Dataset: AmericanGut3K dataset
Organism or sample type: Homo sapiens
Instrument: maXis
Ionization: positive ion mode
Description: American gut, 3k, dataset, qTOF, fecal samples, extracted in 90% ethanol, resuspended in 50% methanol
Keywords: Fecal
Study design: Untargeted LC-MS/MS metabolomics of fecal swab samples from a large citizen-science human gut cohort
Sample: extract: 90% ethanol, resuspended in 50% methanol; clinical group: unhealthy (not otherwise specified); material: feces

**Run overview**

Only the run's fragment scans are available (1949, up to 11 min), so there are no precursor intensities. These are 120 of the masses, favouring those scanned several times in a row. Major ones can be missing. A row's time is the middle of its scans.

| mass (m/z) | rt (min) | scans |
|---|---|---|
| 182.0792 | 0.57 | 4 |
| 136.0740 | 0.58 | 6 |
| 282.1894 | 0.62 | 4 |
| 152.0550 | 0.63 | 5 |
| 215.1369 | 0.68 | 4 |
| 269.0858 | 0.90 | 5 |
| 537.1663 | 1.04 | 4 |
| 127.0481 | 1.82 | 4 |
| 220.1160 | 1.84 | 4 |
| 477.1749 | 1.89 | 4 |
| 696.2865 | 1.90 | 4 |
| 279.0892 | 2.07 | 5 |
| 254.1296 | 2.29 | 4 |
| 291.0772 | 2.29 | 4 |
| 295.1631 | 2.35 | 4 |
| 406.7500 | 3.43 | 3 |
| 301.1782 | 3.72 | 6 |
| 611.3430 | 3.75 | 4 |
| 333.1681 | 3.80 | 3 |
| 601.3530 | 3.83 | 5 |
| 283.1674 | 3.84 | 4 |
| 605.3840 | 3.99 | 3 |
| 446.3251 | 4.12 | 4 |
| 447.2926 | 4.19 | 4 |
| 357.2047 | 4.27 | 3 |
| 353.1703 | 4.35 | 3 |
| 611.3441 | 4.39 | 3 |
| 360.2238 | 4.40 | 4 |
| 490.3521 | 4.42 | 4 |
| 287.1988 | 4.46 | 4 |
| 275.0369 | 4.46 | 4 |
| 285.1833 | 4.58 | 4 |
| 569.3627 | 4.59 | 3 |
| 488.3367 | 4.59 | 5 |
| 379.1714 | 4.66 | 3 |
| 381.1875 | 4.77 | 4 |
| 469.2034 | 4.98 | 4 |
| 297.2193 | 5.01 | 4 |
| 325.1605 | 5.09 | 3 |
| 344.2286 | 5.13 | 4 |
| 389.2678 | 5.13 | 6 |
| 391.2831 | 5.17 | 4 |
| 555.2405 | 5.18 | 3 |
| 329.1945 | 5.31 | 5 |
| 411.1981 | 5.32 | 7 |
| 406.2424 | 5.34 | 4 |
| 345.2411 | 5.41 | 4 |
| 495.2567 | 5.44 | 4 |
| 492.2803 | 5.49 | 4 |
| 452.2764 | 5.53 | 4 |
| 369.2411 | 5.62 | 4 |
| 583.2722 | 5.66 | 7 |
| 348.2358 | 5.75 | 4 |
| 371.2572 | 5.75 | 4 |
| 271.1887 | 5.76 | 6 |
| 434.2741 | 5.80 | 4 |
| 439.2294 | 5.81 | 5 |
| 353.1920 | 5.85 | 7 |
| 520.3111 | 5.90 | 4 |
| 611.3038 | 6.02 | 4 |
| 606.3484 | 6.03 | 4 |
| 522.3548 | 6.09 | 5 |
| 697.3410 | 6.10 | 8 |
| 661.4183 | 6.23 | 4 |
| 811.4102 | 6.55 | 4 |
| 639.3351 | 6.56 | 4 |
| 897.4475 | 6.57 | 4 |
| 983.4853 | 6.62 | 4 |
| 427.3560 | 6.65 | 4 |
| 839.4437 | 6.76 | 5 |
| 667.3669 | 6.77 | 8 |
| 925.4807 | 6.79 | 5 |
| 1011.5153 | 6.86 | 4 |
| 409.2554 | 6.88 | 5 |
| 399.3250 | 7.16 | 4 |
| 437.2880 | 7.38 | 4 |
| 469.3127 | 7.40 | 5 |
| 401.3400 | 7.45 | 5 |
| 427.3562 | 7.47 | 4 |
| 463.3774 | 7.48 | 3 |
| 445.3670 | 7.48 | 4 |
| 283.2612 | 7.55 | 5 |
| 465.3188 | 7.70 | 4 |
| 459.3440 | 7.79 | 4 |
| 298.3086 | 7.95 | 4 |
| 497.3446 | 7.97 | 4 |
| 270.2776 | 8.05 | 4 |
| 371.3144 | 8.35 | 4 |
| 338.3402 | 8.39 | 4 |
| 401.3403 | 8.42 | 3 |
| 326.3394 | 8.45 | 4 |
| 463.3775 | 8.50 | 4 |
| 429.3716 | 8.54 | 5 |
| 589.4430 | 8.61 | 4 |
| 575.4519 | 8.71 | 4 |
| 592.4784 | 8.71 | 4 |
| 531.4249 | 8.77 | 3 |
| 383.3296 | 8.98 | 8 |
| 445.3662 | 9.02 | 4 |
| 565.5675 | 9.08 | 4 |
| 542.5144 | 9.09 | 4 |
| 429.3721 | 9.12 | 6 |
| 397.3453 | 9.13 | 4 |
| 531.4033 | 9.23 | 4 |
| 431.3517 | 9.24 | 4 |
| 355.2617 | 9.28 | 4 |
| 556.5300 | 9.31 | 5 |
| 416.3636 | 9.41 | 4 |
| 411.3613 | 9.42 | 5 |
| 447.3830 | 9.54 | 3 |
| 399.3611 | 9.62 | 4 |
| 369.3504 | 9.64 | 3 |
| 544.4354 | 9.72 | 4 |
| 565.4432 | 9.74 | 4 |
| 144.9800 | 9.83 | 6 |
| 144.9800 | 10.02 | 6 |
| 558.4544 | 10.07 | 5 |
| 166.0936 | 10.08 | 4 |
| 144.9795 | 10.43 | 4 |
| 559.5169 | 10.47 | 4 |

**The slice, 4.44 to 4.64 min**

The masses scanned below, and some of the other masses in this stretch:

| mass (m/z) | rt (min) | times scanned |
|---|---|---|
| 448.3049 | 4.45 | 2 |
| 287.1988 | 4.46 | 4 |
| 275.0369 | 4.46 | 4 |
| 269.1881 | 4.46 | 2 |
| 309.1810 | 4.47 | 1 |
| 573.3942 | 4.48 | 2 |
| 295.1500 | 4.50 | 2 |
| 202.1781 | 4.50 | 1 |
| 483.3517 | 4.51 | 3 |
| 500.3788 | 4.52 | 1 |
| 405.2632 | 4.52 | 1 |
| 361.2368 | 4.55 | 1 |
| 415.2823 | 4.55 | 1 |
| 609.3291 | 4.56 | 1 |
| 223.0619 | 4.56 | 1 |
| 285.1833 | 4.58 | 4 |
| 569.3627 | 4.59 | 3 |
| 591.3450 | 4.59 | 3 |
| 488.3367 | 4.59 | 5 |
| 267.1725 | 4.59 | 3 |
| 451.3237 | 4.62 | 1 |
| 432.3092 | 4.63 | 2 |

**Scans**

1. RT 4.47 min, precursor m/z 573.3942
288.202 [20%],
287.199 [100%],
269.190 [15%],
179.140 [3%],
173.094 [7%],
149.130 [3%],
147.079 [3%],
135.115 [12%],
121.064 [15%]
Tentative: Boldenone (C19H26O2, [2M+H]+), CC12C=CC(=O)C=C1CCC1C2CCC2(C)C(O)CCC12, or a close isomer. (Lipids and lipid-like molecules > Steroids and steroid derivatives).
Annotated peaks:
121.064 = C8H9O+
135.115 = C10H15+
147.079 = C10H11O+
149.130 = C11H17+
173.094 = C12H13O+
287.199 = C19H27O2+

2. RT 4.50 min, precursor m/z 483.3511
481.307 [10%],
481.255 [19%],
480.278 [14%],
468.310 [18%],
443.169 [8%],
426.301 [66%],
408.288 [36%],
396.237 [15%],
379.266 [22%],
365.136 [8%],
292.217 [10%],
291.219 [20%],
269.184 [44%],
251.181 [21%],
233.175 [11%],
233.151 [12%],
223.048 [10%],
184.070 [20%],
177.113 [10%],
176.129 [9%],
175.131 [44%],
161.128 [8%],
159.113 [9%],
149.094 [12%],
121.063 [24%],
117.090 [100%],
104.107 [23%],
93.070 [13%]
Best ion formula, uncertain: C24H51O9+. This scan alone may not settle the call.

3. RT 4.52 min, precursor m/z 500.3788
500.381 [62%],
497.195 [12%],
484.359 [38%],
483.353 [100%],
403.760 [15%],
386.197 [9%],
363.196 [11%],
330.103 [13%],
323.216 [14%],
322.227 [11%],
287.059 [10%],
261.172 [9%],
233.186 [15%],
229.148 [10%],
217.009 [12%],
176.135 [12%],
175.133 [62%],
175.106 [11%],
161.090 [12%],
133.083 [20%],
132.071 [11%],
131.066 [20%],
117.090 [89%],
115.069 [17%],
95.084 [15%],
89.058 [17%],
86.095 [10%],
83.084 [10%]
Neutral losses: NH3 to 483.353. Fragments with one fitting formula: 89.058 C4H9O2+, 86.095 C5H12N+, 83.084 C6H11+.

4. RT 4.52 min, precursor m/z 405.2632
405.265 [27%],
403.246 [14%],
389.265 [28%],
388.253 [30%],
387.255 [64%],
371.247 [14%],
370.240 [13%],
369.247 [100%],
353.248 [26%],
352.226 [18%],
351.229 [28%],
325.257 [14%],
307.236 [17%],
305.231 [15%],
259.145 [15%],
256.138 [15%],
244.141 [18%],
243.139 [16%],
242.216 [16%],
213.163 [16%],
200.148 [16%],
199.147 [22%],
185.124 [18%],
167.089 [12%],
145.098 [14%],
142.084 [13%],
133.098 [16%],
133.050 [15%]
Ion formula C24H37O5+; adduct and structure open. This scan alone may not settle the call.

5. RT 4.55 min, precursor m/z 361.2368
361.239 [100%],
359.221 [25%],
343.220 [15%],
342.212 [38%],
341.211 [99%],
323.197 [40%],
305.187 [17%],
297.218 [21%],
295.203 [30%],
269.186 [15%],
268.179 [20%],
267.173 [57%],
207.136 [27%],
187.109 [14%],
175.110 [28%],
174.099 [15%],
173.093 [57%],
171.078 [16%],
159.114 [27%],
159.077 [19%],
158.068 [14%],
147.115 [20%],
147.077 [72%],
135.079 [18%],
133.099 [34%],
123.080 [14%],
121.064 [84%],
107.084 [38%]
Neutral losses: CH2O2 + H2O to 297.218. Fragments with one fitting formula: 147.115 C11H15+, 123.080 C8H11O+, 121.064 C8H9O+.

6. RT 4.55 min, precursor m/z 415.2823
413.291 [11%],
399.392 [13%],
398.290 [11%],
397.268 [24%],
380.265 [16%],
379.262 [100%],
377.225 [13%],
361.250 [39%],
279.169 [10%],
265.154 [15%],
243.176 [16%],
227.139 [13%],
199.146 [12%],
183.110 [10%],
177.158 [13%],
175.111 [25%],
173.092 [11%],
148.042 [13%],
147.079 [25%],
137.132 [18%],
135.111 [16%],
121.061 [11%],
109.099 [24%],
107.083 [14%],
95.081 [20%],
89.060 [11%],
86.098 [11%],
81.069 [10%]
Ion formula C26H39O4+; adduct and structure open. (p = 0.94).
Annotated peaks:
81.069 = C6H9+
109.099 = C8H13+
137.132 = C10H17+
147.079 = C10H11O+
175.111 = C12H15O+
199.146 = C15H19+
227.139 = C16H19O+
361.250 = C26H33O+ loss of 3 H2O
379.262 = C26H35O2+ loss of 2 H2O
397.268 = C26H37O3+ loss of H2O

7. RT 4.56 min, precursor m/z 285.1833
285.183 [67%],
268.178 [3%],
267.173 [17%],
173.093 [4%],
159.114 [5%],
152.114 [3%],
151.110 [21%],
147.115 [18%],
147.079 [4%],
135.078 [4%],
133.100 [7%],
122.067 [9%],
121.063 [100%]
Level 2: Androsta-1,4-Dien-3,17-Dione | C19H24O2 | [M+H]+ | CC12C=CC(=O)C=C1CCC1C2CCC2(C)C(=O)CCC12. (Lipids and lipid-like molecules / Steroids and steroid derivatives).
Annotated peaks:
121.063 = C8H9O+
133.100 = C10H13+
135.078 = C9H11O+
147.079 = C10H11O+
147.115 = C11H15+
151.110 = C10H15O+
159.114 = C12H15+
173.093 = C12H13O+
267.173 = C19H23O+ loss of H2O
285.183 = C19H25O2+ precursor

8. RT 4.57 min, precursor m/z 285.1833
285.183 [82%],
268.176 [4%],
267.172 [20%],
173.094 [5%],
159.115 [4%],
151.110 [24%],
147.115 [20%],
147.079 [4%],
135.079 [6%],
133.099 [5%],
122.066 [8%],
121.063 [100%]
Putatively Androsta-1,4-Dien-3,17-Dione (C19H24O2, [M+H]+): CC12C=CC(=O)C=C1CCC1C2CCC2(C)C(=O)CCC12. (Lipids and lipid-like molecules > Steroids and steroid derivatives).
Annotated peaks:
121.063 = C8H9O+
133.099 = C10H13+
135.079 = C9H11O+
147.079 = C10H11O+
147.115 = C11H15+
151.110 = C10H15O+
159.115 = C12H15+
173.094 = C12H13O+
267.172 = C19H23O+ loss of H2O
285.183 = C19H25O2+ precursor

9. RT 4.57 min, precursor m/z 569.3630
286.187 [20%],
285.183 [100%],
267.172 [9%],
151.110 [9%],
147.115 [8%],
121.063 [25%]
Comes out with scan 7, and the two masses fit one molecule, C19H24O2, as [M+H]+ there and [2M+H]+ here. So this ion is probably C38H49O4+.
Annotated peaks:
121.063 = C8H9O+
147.115 = C11H15+
151.110 = C10H15O+
267.172 = C19H23O+
285.183 = C19H25O2+

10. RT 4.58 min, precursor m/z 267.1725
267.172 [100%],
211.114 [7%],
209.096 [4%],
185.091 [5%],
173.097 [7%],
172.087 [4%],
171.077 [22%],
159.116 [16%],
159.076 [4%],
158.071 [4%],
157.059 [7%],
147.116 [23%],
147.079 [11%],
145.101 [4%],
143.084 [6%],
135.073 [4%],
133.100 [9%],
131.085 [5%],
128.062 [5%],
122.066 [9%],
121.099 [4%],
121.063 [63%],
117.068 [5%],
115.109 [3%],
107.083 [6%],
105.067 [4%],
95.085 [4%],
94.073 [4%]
Comes out with scan 7, and the two masses fit one molecule, C19H24O2, as [M+H]+ there and [M+H-H2O]+ here. So this ion is probably C19H23O+.
Annotated peaks:
95.085 = C7H11+
105.067 = C8H9+
107.083 = C8H11+
115.109 = C7H15O+
117.068 = C9H9+
121.063 = C8H9O+
121.099 = C9H13+
133.100 = C10H13+
143.084 = C11H11+
147.079 = C10H11O+
147.116 = C11H15+
159.116 = C12H15+
171.077 = C12H11O+ loss of C7H12
267.172 = C19H23O+ precursor

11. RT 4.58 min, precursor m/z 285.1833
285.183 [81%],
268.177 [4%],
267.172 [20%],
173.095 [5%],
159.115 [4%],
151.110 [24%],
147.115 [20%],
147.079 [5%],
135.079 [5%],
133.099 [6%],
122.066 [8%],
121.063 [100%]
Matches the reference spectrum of Androsta-1,4-Dien-3,17-Dione. Formula C19H24O2, ion [M+H]+, structure CC12C=CC(=O)C=C1CCC1C2CCC2(C)C(=O)CCC12. (Lipids and lipid-like molecules / Steroids and steroid derivatives).
Annotated peaks:
121.063 = C8H9O+
133.099 = C10H13+
135.079 = C9H11O+
147.079 = C10H11O+
147.115 = C11H15+
151.110 = C10H15O+
159.115 = C12H15+
173.095 = C12H13O+
267.172 = C19H23O+ loss of H2O
285.183 = C19H25O2+ precursor

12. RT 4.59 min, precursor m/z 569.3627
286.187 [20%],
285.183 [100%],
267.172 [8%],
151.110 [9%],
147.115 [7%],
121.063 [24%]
Elutes with scan 7, and the two masses fit one molecule, C19H24O2, as [M+H]+ there and [2M+H]+ here. So this ion is probably C38H49O4+.
Annotated peaks:
121.063 = C8H9O+
147.115 = C11H15+
151.110 = C10H15O+
267.172 = C19H23O+
285.183 = C19H25O2+

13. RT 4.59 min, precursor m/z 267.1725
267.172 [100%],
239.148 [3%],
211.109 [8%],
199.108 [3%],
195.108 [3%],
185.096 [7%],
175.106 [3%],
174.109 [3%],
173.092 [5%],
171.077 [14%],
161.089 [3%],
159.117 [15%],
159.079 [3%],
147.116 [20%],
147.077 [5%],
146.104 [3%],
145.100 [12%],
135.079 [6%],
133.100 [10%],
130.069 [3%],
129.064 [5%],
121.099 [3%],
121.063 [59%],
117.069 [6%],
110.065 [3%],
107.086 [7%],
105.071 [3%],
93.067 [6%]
Appears at about the same time as scan 7, and the two masses fit one molecule, C19H24O2, as [M+H]+ there and [M+H-H2O]+ here. So this ion is probably C19H23O+.
Annotated peaks:
93.067 = C7H9+
117.069 = C9H9+
121.063 = C8H9O+
121.099 = C9H13+
133.100 = C10H13+
135.079 = C9H11O+
145.100 = C11H13+
147.116 = C11H15+
159.079 = C11H11O+
199.108 = C14H15O+ loss of C5H8
211.109 = C15H15O+ loss of C4H8
267.172 = C19H23O+ precursor

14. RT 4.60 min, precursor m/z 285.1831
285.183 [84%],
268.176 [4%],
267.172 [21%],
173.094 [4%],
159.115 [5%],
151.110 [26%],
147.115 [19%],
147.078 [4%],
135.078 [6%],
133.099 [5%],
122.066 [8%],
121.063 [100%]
[M+H]+, C19H24O2, CC12C=CC(=O)C=C1CCC1C2CCC2(C)C(=O)CCC12, Androsta-1,4-Dien-3,17-Dione [level 2]. Class: Steroids and steroid derivatives.
Annotated peaks:
121.063 = C8H9O+
133.099 = C10H13+
135.078 = C9H11O+
147.078 = C10H11O+
147.115 = C11H15+
151.110 = C10H15O+
159.115 = C12H15+
173.094 = C12H13O+
267.172 = C19H23O+ loss of H2O
285.183 = C19H25O2+ precursor

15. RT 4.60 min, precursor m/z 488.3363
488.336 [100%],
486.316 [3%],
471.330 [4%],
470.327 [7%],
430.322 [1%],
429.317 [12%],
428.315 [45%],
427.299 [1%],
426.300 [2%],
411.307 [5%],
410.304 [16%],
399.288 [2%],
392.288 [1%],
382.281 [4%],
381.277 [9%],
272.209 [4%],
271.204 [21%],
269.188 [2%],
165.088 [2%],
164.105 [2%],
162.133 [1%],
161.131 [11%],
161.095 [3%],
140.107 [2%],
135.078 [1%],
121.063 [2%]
Neutral losses: H2O to 470.327, C2H4O2 to 428.315. Fragments with one fitting formula: 161.131 C12H17+.

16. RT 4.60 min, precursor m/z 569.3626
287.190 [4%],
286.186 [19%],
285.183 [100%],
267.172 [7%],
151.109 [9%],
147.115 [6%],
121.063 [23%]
Elutes with scan 7, and the two masses fit one molecule, C19H24O2, as [M+H]+ there and [2M+H]+ here. So this ion is probably C38H49O4+.
Annotated peaks:
121.063 = C8H9O+
147.115 = C11H15+
151.109 = C10H15O+
267.172 = C19H23O+
285.183 = C19H25O2+

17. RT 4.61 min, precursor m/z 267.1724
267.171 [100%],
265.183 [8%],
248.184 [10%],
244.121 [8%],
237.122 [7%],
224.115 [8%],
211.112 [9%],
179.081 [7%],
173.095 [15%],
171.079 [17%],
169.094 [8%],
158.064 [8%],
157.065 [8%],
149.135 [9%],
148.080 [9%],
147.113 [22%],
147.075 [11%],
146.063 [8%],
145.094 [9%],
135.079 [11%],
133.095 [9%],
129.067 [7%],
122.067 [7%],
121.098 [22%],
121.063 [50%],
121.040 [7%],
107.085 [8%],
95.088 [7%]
Appears at about the same time as scan 7, and the two masses fit one molecule, C19H24O2, as [M+H]+ there and [M+H-H2O]+ here. [M+H-H2O]+ of C19H24O2; best candidate, uncertain: Androsta-1,4-Dien-3,17-Dione, CC12C=CC(=O)C=C1CCC1C2CCC2(C)C(=O)CCC12.

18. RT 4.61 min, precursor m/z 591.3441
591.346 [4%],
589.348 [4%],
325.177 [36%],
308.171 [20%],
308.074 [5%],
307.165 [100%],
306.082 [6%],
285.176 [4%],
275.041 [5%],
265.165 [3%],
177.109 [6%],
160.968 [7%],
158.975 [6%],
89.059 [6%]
Comes out with scan 7, and together they fit one molecule, C19H24O2, as [M+H]+ there and [2M+Na]+ here. So this ion is probably C38H48NaO4+.
Annotated peaks:
177.109 = C8H17O4+
325.177 = C21H25O3+

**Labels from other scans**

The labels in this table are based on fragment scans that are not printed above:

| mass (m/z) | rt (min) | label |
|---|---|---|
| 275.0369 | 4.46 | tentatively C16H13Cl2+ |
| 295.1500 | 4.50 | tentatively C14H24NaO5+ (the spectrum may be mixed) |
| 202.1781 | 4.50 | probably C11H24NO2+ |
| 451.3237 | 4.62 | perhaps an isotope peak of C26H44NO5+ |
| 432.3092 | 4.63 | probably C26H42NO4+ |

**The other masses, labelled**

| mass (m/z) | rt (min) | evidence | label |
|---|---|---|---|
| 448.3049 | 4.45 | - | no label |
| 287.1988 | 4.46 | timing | probably [M+H]+ of the molecule that gives 573.3942 (tentatively Boldenone or an isomer) |
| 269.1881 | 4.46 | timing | probably [M+H-H2O]+ of the molecule that gives 573.3942 (tentatively Boldenone or an isomer) |
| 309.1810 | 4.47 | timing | probably [M+Na]+ of the molecule that gives 573.3942 (tentatively Boldenone or an isomer) |
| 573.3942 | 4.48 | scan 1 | tentatively Boldenone or an isomer, C19H26O2 [2M+H]+ |
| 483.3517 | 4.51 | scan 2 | tentatively C24H51O9+ |
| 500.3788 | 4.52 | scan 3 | no label |
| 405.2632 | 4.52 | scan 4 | probably C24H37O5+ |
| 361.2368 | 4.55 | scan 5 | no label |
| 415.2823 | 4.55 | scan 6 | C26H39O4+ |
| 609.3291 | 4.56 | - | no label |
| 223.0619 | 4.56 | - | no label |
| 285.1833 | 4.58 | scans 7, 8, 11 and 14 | putatively Androsta-1,4-Dien-3,17-Dione, C19H24O2 [M+H]+ |
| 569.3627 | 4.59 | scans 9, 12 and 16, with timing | probably [2M+H]+ of the molecule that gives 285.1833 (putatively Androsta-1,4-Dien-3,17-Dione) |
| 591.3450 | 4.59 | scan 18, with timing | probably [2M+Na]+ of the molecule that gives 285.1833 (putatively Androsta-1,4-Dien-3,17-Dione) |
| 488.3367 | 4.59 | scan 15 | no label |
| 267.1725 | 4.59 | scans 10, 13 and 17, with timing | probably [M+H-H2O]+ of the molecule that gives 285.1833 (putatively Androsta-1,4-Dien-3,17-Dione) |

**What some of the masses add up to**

- At 4.48 min, 4 masses probably come from one molecule, tentatively Boldenone or an isomer (C19H26O2): 573.3942 [2M+H]+, 287.1988 [M+H]+, 309.1810 [M+Na]+ and 269.1881 [M+H-H2O]+.
- At 4.58 min, 4 masses probably come from one molecule, putatively Androsta-1,4-Dien-3,17-Dione (C19H24O2): 285.1833 [M+H]+, 267.1725 [M+H-H2O]+, 569.3627 [2M+H]+ and 591.3450 [2M+Na]+.